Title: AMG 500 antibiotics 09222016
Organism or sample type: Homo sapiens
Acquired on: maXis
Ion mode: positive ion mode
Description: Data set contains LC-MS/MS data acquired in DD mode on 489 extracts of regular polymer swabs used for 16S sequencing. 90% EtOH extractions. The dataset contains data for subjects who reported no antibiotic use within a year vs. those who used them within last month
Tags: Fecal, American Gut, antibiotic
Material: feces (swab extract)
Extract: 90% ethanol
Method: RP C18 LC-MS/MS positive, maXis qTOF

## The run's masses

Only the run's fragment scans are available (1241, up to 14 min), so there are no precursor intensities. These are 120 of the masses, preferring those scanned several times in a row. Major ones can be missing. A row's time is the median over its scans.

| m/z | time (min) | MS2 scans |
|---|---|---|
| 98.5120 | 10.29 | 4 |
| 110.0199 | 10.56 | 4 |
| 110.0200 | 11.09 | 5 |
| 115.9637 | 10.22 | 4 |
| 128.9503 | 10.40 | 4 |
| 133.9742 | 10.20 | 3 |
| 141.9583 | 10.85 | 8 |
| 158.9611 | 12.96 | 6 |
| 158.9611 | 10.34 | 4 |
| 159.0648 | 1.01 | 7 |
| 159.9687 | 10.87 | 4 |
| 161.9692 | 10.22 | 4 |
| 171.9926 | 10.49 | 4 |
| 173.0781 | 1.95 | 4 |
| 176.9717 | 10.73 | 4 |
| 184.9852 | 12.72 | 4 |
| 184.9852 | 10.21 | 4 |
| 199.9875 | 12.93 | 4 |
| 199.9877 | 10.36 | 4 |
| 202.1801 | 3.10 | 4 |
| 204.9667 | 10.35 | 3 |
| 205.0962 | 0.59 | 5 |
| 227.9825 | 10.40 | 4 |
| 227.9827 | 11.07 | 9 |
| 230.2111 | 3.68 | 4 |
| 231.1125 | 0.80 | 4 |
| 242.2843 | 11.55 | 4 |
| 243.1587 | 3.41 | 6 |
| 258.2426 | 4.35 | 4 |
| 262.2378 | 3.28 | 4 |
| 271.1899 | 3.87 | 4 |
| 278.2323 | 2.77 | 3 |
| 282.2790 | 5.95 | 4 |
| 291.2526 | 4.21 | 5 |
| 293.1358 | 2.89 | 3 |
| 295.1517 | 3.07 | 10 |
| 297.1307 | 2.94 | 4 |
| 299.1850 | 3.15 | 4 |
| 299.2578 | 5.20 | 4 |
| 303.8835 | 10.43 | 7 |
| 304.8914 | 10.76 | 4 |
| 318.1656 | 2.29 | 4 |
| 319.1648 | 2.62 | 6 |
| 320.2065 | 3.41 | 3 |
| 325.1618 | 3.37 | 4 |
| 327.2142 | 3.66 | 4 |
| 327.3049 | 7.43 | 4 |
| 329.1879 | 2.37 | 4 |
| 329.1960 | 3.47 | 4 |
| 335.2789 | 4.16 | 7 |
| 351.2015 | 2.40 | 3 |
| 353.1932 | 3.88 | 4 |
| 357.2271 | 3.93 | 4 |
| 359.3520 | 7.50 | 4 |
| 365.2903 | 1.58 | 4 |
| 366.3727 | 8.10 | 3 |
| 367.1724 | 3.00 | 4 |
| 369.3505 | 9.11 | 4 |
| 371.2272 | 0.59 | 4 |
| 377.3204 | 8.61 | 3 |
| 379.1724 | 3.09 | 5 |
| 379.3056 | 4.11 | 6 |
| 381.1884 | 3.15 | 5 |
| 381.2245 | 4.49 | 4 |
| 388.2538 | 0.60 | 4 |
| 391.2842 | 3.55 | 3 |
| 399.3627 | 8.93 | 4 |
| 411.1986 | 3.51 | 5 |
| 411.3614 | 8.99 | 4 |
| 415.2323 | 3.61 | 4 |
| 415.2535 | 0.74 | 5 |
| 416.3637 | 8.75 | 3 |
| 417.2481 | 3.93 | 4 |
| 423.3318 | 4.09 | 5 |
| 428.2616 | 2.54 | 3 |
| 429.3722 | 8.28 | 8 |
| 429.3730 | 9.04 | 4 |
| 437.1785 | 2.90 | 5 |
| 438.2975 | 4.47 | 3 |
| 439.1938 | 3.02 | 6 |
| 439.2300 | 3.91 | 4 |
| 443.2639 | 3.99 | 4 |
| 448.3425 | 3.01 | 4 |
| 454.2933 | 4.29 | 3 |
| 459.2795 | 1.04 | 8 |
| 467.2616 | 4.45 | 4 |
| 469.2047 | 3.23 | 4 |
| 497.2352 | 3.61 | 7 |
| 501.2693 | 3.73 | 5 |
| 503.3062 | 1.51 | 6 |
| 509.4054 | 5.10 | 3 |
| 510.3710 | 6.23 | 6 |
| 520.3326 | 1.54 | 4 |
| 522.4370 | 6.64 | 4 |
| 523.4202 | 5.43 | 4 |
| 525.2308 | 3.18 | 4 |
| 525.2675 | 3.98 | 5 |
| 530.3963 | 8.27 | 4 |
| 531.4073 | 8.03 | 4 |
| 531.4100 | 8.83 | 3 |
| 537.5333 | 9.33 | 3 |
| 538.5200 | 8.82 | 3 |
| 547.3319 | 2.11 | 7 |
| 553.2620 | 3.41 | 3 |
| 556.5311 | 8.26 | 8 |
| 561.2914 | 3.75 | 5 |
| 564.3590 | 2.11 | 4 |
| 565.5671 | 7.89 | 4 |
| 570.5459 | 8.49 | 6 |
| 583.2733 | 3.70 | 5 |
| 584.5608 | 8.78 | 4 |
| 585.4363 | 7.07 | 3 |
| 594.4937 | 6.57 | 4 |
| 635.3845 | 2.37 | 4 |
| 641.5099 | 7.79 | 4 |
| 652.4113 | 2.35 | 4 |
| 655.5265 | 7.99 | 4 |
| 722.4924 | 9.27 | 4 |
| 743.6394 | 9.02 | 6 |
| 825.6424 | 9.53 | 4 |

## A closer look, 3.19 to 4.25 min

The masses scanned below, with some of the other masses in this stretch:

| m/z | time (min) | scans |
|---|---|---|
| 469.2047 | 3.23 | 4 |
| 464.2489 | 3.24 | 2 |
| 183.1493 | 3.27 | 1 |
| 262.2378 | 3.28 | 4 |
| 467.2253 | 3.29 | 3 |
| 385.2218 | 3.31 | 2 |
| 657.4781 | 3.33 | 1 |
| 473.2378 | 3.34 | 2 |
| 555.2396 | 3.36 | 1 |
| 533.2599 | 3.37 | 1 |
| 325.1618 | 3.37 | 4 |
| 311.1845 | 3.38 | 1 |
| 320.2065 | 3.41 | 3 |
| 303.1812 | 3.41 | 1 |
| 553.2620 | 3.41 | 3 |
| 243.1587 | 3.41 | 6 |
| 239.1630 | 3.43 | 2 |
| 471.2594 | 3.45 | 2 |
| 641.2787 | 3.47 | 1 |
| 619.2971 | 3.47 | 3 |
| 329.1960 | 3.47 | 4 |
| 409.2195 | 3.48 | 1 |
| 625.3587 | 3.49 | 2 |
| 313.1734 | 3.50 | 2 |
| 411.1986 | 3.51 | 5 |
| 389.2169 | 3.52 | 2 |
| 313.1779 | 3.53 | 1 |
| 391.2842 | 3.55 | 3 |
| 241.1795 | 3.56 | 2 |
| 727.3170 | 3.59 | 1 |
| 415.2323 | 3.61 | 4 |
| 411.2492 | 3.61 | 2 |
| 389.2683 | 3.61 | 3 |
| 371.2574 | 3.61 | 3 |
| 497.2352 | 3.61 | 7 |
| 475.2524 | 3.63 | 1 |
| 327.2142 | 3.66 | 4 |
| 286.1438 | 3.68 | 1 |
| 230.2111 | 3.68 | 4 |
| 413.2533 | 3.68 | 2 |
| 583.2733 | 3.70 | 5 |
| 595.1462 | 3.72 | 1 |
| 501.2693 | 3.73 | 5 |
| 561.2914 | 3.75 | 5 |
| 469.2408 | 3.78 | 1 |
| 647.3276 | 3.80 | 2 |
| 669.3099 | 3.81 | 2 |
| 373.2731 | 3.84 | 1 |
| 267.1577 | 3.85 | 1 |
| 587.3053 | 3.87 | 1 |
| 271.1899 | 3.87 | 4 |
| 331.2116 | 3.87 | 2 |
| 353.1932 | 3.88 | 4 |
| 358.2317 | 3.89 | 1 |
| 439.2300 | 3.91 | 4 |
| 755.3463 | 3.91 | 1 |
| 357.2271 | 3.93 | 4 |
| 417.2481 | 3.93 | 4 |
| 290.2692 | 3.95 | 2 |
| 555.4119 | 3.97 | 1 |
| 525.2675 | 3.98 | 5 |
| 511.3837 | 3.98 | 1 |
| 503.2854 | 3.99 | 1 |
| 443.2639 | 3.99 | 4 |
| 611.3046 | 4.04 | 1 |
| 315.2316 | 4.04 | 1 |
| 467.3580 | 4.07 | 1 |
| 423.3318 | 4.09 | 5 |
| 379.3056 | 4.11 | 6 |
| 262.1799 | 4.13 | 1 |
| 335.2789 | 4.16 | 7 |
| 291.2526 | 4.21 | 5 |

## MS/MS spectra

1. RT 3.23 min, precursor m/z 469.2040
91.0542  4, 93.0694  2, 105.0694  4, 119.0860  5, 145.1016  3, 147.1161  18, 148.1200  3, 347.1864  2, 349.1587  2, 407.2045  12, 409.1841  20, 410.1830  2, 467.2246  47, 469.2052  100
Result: C21H34NaO10+; most likely C21H34O10 as [M+Na]+. No structure assigned. This ion alone may not settle the call.
Peak formulas, by exact mass:
91.0542 C7H7+
93.0694 C7H9+
105.0694 C8H9+
119.0860 C9H11+
145.1016 C11H13+
147.1161 C11H15+
347.1864 C20H27O5+
407.2045 C20H32NaO7+
469.2052 C21H34NaO10+ precursor

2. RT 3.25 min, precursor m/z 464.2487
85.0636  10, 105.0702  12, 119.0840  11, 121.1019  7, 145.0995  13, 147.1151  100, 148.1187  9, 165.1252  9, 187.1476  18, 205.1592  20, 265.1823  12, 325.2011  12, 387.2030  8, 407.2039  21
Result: Elutes with scan 1, and together they fit one molecule, C21H34O10, as [M+Na]+ there and [M+NH4]+ here. So this ion is probably C21H38NO10+.

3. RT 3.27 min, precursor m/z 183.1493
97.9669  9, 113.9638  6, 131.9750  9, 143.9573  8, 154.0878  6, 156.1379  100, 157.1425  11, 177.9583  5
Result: C10H19N2O+; most likely C10H18N2O as [M+H]+. No structure assigned. This scan alone may not settle the call.
Peak formulas, by exact mass:
156.1379 C9H18NO+

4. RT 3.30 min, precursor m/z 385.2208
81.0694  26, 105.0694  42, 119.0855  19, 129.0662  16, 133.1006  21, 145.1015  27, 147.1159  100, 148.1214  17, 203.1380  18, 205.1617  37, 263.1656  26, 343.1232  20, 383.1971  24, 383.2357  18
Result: Tentative composition C20H33O7+.

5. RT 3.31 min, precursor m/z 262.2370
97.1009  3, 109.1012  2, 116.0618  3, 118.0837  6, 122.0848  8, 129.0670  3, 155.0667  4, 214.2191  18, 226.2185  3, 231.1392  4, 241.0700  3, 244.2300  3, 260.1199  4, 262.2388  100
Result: Tentative composition C14H32NO3+. This scan alone may not settle the call.

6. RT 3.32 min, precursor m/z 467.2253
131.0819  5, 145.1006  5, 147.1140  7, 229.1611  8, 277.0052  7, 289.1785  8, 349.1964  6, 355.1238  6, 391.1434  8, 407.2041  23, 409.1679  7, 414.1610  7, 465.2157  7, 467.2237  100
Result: Tentative composition C22H36NaO9+. This scan alone may not settle the call.

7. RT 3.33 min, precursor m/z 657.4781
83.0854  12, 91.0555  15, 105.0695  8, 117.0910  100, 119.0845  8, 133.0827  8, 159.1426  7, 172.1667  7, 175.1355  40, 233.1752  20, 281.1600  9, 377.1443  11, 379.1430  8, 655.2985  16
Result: [M+H]+ of C33H68O12, probably PPG (11), CC(O)COC(C)COC(C)COC(C)COC(C)COC(C)COC(C)COC(C)COC(C)COC(C)COC(C)CO. Likely class: Organooxygen compounds.
Candidates for C33H68O12 [M+H]+, with the chance of each:
0.83 PPG (11), CC(O)COC(C)COC(C)COC(C)COC(C)COC(C)COC(C)COC(C)COC(C)COC(C)COC(C)CO
0.17 something else
Peak formulas, by exact mass:
83.0854 C6H11+
105.0695 C8H9+
117.0910 C6H13O2+
119.0845 C9H11+
233.1752 C12H25O4+
281.1600 C12H25O7+

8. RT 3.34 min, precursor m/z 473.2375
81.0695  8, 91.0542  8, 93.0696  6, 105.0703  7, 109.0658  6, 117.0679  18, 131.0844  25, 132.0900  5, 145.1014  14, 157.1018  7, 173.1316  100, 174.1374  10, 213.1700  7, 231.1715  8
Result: C23H37O10+; most likely C23H36O10 as [M+H]+. No structure assigned.
Candidates for C23H36O10 [M+H]+, with the chance of each:
0.11 C=CCC(CC(CC(CC(CC(C)OC(C)=O)OC(C)=O)OC(C)=O)OC(C)=O)OC(C)=O
0.89 something else
Peak formulas, by exact mass:
81.0695 C6H9+
91.0542 C7H7+
93.0696 C7H9+
105.0703 C8H9+
131.0844 C10H11+
145.1014 C11H13+
157.1018 C12H13+
173.1316 C13H17+

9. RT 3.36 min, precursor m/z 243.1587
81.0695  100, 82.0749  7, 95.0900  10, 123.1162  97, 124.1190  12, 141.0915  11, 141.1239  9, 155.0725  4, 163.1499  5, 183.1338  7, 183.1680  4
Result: C13H23O4+; most likely C13H22O4 as [M+H]+. No structure assigned. This scan alone may not settle the call.
Peak formulas, by exact mass:
81.0695 C6H9+
123.1162 C9H15+
141.0915 C8H13O2+

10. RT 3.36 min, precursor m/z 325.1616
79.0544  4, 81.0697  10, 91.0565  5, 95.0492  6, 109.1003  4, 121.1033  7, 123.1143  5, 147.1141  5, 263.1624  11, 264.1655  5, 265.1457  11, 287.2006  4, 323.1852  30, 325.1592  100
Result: Tentative composition C15H26NaO6+. This scan alone may not settle the call.

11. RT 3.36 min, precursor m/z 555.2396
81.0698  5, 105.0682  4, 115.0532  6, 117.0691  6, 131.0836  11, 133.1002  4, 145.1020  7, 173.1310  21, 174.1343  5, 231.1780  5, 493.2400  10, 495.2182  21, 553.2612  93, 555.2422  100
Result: Mass differences fit C2H4O2 to 495.2182. By mass alone: 117.0691 C9H9+, 115.0532 C9H7+, 81.0698 C6H9+.

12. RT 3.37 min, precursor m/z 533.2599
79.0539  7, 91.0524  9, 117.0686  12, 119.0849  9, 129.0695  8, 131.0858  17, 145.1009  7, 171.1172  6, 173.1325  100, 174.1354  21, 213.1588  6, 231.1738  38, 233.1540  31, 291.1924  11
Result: Tentative composition C25H41O12+.
Peak formulas, by exact mass:
79.0539 C6H7+
117.0686 C9H9+
119.0849 C9H11+
129.0695 C10H9+
131.0858 C10H11+
145.1009 C11H13+
171.1172 C13H15+
173.1325 C13H17+
231.1738 C16H23O+
233.1540 C15H21O2+

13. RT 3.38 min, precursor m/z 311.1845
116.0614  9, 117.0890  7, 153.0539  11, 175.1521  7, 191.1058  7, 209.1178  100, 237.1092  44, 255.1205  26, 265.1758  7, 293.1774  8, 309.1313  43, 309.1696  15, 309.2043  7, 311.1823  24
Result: Tentative composition C17H27O5+.
Peak formulas, by exact mass:
153.0539 C8H9O3+
191.1058 C12H15O2+
209.1178 C12H17O3+
255.1205 C13H19O5+
311.1823 C17H27O5+ precursor

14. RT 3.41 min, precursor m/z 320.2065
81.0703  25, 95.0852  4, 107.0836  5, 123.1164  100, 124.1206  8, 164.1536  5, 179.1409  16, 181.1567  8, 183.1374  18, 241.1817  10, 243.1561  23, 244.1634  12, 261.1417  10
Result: Tentative composition C15H30NO6+. This scan alone may not settle the call.
Peak formulas, by exact mass:
81.0703 C6H9+
95.0852 C7H11+
123.1164 C9H15+
183.1374 C11H19O2+

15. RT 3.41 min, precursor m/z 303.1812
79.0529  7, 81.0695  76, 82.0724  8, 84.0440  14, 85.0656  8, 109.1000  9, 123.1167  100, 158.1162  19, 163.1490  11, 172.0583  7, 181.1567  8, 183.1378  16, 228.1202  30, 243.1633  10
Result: Tentative composition C15H27O6+. This ion alone may not settle the call.
Peak formulas, by exact mass:
81.0695 C6H9+
85.0656 C5H9O+
109.1000 C8H13+
123.1167 C9H15+
183.1378 C11H19O2+

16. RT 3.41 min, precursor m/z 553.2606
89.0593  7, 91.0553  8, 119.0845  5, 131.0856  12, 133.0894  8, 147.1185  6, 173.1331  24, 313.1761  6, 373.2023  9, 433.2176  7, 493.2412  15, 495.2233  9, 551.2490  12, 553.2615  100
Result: Tentative composition C26H42NaO11+.
Peak formulas, by exact mass:
89.0593 C4H9O2+
119.0845 C9H11+
131.0856 C10H11+
173.1331 C13H17+
313.1761 C18H26NaO3+
433.2176 C22H34NaO7+
553.2615 C26H42NaO11+ precursor

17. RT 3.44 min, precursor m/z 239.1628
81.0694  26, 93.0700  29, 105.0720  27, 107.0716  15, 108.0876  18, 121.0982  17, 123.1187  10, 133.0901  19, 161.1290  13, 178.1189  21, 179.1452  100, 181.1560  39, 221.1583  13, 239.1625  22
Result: By mass alone: 93.0700 C7H9+, 81.0694 C6H9+.

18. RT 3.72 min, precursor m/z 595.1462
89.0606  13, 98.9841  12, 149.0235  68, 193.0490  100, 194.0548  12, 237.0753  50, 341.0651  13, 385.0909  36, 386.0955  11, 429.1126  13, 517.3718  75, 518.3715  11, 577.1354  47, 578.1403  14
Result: [M+H]+ of C30H26O13; best candidate, uncertain: O=C(O)c1ccc(C(=O)OCCOC(=O)c2ccc(C(=O)OCCOC(=O)c3ccc(C(=O)OCCO)cc3)cc2)cc1.
Candidates for C30H26O13 [M+H]+, with the chance of each:
0.57 O=C(O)c1ccc(C(=O)OCCOC(=O)c2ccc(C(=O)OCCOC(=O)c3ccc(C(=O)OCCO)cc3)cc2)cc1
0.43 something else
Peak formulas, by exact mass:
149.0235 C8H5O3+
193.0490 C10H9O4+
237.0753 C12H13O5+
341.0651 C18H13O7+
385.0909 C20H17O8+
429.1126 C29H17O4+
577.1354 C30H25O12+

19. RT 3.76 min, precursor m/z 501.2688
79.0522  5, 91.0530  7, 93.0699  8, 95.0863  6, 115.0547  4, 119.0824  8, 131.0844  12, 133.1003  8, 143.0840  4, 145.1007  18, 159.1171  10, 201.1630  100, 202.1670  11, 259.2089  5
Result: C25H41O10+; most likely C25H40O10 as [M+H]+. No structure assigned.
Peak formulas, by exact mass:
91.0530 C7H7+
93.0699 C7H9+
95.0863 C7H11+
115.0547 C9H7+
131.0844 C10H11+
133.1003 C10H13+
145.1007 C11H13+
159.1171 C12H15+
201.1630 C15H21+

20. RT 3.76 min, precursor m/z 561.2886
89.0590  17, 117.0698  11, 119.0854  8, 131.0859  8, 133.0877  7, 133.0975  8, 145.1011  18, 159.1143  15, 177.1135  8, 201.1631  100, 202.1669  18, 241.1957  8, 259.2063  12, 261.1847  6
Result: By mass alone: 145.1011 C11H13+, 131.0859 C10H11+, 119.0854 C9H11+, 117.0698 C9H9+, 89.0590 C4H9O2+. Commonly read as 89.0590 (polyethylene glycol unit), though other structures fit.

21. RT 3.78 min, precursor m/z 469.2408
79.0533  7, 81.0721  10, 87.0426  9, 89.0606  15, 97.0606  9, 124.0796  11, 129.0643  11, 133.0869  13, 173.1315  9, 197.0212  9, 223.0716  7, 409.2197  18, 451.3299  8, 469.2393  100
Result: Tentative composition C22H38NaO9+. This spectrum alone may not be enough to confirm it.

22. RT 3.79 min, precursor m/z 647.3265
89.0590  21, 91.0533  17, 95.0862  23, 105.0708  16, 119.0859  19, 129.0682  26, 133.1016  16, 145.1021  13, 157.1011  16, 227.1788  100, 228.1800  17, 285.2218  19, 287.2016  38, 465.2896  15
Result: Tentative composition C31H51O14+. This ion alone may not settle the call.
Peak formulas, by exact mass:
89.0590 C4H9O2+
91.0533 C7H7+
95.0862 C7H11+
119.0859 C9H11+
133.1016 C10H13+
157.1011 C12H13+
227.1788 C17H23+
285.2218 C20H29O+
287.2016 C19H27O2+

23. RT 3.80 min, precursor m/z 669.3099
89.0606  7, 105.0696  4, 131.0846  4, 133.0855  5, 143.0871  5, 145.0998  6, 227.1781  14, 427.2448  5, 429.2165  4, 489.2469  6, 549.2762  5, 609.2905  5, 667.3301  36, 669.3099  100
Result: Tentative composition C31H50NaO14+. This scan alone may not settle the call.

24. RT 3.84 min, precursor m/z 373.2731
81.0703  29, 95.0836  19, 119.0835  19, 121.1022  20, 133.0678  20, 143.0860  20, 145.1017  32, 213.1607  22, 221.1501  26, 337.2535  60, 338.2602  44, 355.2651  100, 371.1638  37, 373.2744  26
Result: Ion formula C24H37O3+; adduct and structure open. This scan alone may not settle the call.

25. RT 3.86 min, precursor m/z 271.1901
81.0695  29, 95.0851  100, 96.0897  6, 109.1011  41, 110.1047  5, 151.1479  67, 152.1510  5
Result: C15H27O4+; most likely C15H26O4 as [M+H]+. No structure assigned.
Peak formulas, by exact mass:
81.0695 C6H9+
95.0851 C7H11+
109.1011 C8H13+
151.1479 C11H19+

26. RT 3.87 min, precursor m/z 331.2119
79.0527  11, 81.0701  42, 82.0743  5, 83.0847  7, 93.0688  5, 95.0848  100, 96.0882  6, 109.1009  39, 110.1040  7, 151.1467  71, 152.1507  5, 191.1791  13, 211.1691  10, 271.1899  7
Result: Tentative composition C17H31O6+.
Peak formulas, by exact mass:
81.0701 C6H9+
83.0847 C6H11+
93.0688 C7H9+
95.0848 C7H11+
109.1009 C8H13+
151.1467 C11H19+
191.1791 C14H23+
211.1691 C13H23O2+
271.1899 C15H27O4+

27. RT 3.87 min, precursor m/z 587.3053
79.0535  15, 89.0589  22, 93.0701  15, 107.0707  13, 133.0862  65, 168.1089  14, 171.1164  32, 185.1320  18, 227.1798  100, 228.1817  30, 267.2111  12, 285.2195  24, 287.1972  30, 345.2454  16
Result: Tentative composition C29H47O12+.
Peak formulas, by exact mass:
79.0535 C6H7+
89.0589 C4H9O2+
93.0701 C7H9+
107.0707 C4H11O3+
133.0862 C6H13O3+
171.1164 C13H15+
185.1320 C14H17+
227.1798 C17H23+
267.2111 C20H27+
285.2195 C20H29O+

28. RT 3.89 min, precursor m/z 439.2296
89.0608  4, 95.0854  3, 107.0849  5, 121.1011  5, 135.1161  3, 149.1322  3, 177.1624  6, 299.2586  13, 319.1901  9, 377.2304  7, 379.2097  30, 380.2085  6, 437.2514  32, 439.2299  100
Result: C21H36NaO8+; most likely C21H36O8 as [M+Na]+. No structure assigned.
Peak formulas, by exact mass:
95.0854 C7H11+
107.0849 C8H11+
121.1011 C9H13+
135.1161 C10H15+
149.1322 C11H17+
177.1624 C13H21+
299.2586 C18H35O3+
319.1901 C19H27O4+
377.2304 C20H34NaO5+
439.2299 C21H36NaO8+ precursor

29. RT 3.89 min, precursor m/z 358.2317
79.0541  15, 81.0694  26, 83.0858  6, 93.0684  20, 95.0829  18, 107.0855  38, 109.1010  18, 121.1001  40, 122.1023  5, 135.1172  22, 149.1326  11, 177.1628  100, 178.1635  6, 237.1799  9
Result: C19H33O6+; most likely C19H32O6 as [M+H]+. No structure assigned. What was isolated is the M+1 isotope of that ion.

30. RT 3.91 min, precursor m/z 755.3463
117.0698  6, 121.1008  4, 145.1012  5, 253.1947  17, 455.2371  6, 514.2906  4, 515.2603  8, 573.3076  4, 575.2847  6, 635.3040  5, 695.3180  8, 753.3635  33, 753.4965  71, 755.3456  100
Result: By mass alone: 145.1012 C11H13+, 121.1008 C9H13+, 117.0698 C9H9+.

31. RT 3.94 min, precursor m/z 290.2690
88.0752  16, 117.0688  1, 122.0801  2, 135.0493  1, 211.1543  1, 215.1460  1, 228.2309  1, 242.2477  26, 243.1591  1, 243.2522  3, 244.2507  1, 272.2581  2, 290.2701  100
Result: Tentative composition C16H36NO3+.
Candidates for C16H36NO3 [M]+, with the chance of each:
0.43 dodecyl-hydroxy-bis(2-hydroxyethyl)azanium, CCCCCCCCCCCC[N+](O)(CCO)CCO
0.57 something else
Peak formulas, by exact mass:
88.0752 C4H10NO+
122.0801 C4H12NO3+
228.2309 C14H30NO+
242.2477 C15H32NO+
272.2581 C16H34NO2+
290.2701 C16H36NO3+ precursor

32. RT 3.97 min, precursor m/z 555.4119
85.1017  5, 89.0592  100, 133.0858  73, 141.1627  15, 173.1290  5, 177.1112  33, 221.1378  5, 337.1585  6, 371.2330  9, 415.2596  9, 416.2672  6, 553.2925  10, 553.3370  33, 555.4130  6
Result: C28H59O10+; most likely C28H58O10 as [M+H]+. No structure assigned. Likely class: Organooxygen compounds.
Candidates for C28H58O10 [M+H]+, with the chance of each:
0.21 CCCCCCCCCCOCCOCCOCCOCCOCCOCCOCCOCCOCCO
0.04 CC(C)CCCCCCCOCCOCCOCCOCCOCCOCCOCCOCCOCCO
0.03 CCCCCCCCC(C)OCCOCCOCCOCCOCCOCCOCCOCCOCCO (in silico)
0.72 something else
Peak formulas, by exact mass:
85.1017 C6H13+
89.0592 C4H9O2+
133.0858 C6H13O3+
141.1627 C10H21+
177.1112 C8H17O4+
221.1378 C10H21O5+
555.4130 C28H59O10+ precursor

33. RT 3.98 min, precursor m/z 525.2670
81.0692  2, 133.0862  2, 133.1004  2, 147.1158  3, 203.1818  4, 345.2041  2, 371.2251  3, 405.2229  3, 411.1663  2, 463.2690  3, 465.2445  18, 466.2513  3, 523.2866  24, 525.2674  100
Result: Mass differences fit C2H4O2 to 465.2445. By mass alone: 147.1158 C11H15+, 133.1004 C10H13+, 133.0862 C6H13O3+, 81.0692 C6H9+.

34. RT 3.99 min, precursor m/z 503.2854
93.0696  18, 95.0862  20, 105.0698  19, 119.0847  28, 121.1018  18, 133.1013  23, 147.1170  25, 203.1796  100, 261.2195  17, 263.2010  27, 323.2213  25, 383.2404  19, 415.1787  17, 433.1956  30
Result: Mass differences fit C6H12O6 to 323.2213. By mass alone: 147.1170 C11H15+, 133.1013 C10H13+, 121.1018 C9H13+, 119.0847 C9H11+, 105.0698 C8H9+, 95.0862 C7H11+, 93.0696 C7H9+.

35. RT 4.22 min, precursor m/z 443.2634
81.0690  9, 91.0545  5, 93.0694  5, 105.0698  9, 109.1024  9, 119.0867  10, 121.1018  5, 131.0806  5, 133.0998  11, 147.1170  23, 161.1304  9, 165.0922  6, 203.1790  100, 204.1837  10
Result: Tentative composition C23H39O8+.
Candidates for C23H38O8 [M+H]+, with the chance of each:
0.11 Cochliobolin E, CC(=O)OCC1C2C(COC3OC(CO)C(O)C(O)C3O)=C(C)C1(C)CCC2C(C)C
0.89 something else
Peak formulas, by exact mass:
81.0690 C6H9+
91.0545 C7H7+
93.0694 C7H9+
105.0698 C8H9+
121.1018 C9H13+
133.0998 C10H13+
147.1170 C11H15+
203.1790 C15H23+

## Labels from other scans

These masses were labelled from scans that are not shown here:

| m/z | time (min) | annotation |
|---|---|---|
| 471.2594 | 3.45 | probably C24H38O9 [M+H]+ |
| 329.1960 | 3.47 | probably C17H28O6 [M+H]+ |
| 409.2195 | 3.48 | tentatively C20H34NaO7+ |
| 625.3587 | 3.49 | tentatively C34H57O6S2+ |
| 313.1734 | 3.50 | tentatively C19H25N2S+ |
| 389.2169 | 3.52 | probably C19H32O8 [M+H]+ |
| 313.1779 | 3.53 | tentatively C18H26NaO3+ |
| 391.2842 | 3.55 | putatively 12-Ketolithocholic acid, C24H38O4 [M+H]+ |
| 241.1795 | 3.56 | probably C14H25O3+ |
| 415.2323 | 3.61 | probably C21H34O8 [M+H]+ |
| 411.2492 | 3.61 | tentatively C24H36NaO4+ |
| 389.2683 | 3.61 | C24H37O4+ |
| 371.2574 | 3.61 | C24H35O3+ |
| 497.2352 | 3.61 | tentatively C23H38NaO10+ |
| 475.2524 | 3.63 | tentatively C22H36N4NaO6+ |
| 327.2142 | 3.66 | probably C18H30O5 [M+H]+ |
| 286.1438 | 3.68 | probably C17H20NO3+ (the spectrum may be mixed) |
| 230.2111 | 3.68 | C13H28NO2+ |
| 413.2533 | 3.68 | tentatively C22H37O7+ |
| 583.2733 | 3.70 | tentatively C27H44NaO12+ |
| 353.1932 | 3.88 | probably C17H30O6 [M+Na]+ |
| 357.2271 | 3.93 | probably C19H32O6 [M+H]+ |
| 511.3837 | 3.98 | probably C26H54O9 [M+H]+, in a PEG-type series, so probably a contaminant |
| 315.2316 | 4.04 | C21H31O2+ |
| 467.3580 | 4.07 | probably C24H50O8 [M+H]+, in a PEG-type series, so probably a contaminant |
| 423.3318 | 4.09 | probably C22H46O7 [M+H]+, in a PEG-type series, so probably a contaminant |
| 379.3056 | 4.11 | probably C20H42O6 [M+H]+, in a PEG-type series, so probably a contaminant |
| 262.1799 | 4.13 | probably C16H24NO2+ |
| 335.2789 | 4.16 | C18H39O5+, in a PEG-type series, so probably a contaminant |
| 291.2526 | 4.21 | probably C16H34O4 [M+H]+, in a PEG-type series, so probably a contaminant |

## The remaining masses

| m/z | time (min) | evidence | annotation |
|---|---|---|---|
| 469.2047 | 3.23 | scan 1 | probably C21H34O10 [M+Na]+ |
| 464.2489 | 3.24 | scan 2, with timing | probably [M+NH4]+ of the molecule that gives 469.2047 (C21H34O10) |
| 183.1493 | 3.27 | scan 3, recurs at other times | probably C10H18N2O [M+H]+ (perhaps background, or a peak's tail) |
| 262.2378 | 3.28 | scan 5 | tentatively C14H32NO3+ |
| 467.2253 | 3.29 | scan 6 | tentatively C22H36NaO9+ |
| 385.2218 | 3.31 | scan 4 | tentatively C20H33O7+ |
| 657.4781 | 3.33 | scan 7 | likely PPG (11), C33H68O12 [M+H]+, usually a lab contaminant |
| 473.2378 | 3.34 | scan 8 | probably C23H36O10 [M+H]+ |
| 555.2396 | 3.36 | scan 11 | not assigned |
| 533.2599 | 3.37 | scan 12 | tentatively C25H41O12+ |
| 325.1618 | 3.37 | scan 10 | tentatively C15H26NaO6+ |
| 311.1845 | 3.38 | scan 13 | tentatively C17H27O5+ |
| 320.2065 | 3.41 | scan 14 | tentatively C15H30NO6+ |
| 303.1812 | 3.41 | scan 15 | tentatively C15H27O6+ |
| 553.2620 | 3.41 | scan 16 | tentatively C26H42NaO11+ |
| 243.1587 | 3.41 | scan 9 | probably C13H22O4 [M+H]+ |
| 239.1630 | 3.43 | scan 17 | not assigned |
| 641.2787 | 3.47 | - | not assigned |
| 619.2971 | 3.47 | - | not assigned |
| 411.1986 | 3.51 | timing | probably [M+Na]+ of the molecule that gives 389.2169 (C19H32O8) |
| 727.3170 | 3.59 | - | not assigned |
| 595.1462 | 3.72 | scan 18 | tentatively O=C(O)c1ccc(C(=O)OCCOC(=O)c2ccc(C(=O)OCCOC(=O)c3ccc(C(=O)OCCO)cc3)cc2)cc1, C30H26O13 [M+H]+, usually a lab contaminant |
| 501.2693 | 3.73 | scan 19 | probably C25H40O10 [M+H]+ |
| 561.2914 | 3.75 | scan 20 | not assigned |
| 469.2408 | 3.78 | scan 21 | tentatively C22H38NaO9+ |
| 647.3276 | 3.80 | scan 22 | tentatively C31H51O14+ |
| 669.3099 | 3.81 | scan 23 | tentatively C31H50NaO14+ |
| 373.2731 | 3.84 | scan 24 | probably C24H37O3+ |
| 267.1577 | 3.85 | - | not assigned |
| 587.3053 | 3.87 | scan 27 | tentatively C29H47O12+ |
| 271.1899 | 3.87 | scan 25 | probably C15H26O4 [M+H]+ |
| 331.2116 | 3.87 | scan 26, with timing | probably [M+H]+ of the molecule that gives 353.1932 (C17H30O6) |
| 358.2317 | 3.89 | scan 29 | perhaps an isotope peak of C19H33O6+ |
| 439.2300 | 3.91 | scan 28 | probably C21H36O8 [M+Na]+ |
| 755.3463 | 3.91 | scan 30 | not assigned |
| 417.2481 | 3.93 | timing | probably [M+H]+ of the molecule that gives 439.2300 (C21H36O8) |
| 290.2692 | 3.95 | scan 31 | tentatively C16H36NO3+ |
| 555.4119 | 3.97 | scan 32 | probably C28H58O10 [M+H]+, in a PEG-type series, so probably a contaminant |
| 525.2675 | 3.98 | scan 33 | not assigned |
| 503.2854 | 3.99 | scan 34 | not assigned |
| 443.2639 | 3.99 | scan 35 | tentatively C23H39O8+ |
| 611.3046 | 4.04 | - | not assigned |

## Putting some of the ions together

- At 3.23 min, 2 masses probably come from one molecule, C21H34O10: 469.2047 [M+Na]+ and 464.2489 [M+NH4]+.
- At 3.52 min, 2 masses probably come from one molecule, C19H32O8: 389.2169 [M+H]+ and 411.1986 [M+Na]+.
- At 3.88 min, 2 masses probably come from one molecule, C17H30O6: 353.1932 [M+Na]+ and 331.2116 [M+H]+.
- At 3.91 min, 2 masses probably come from one molecule, C21H36O8: 439.2300 [M+Na]+ and 417.2481 [M+H]+.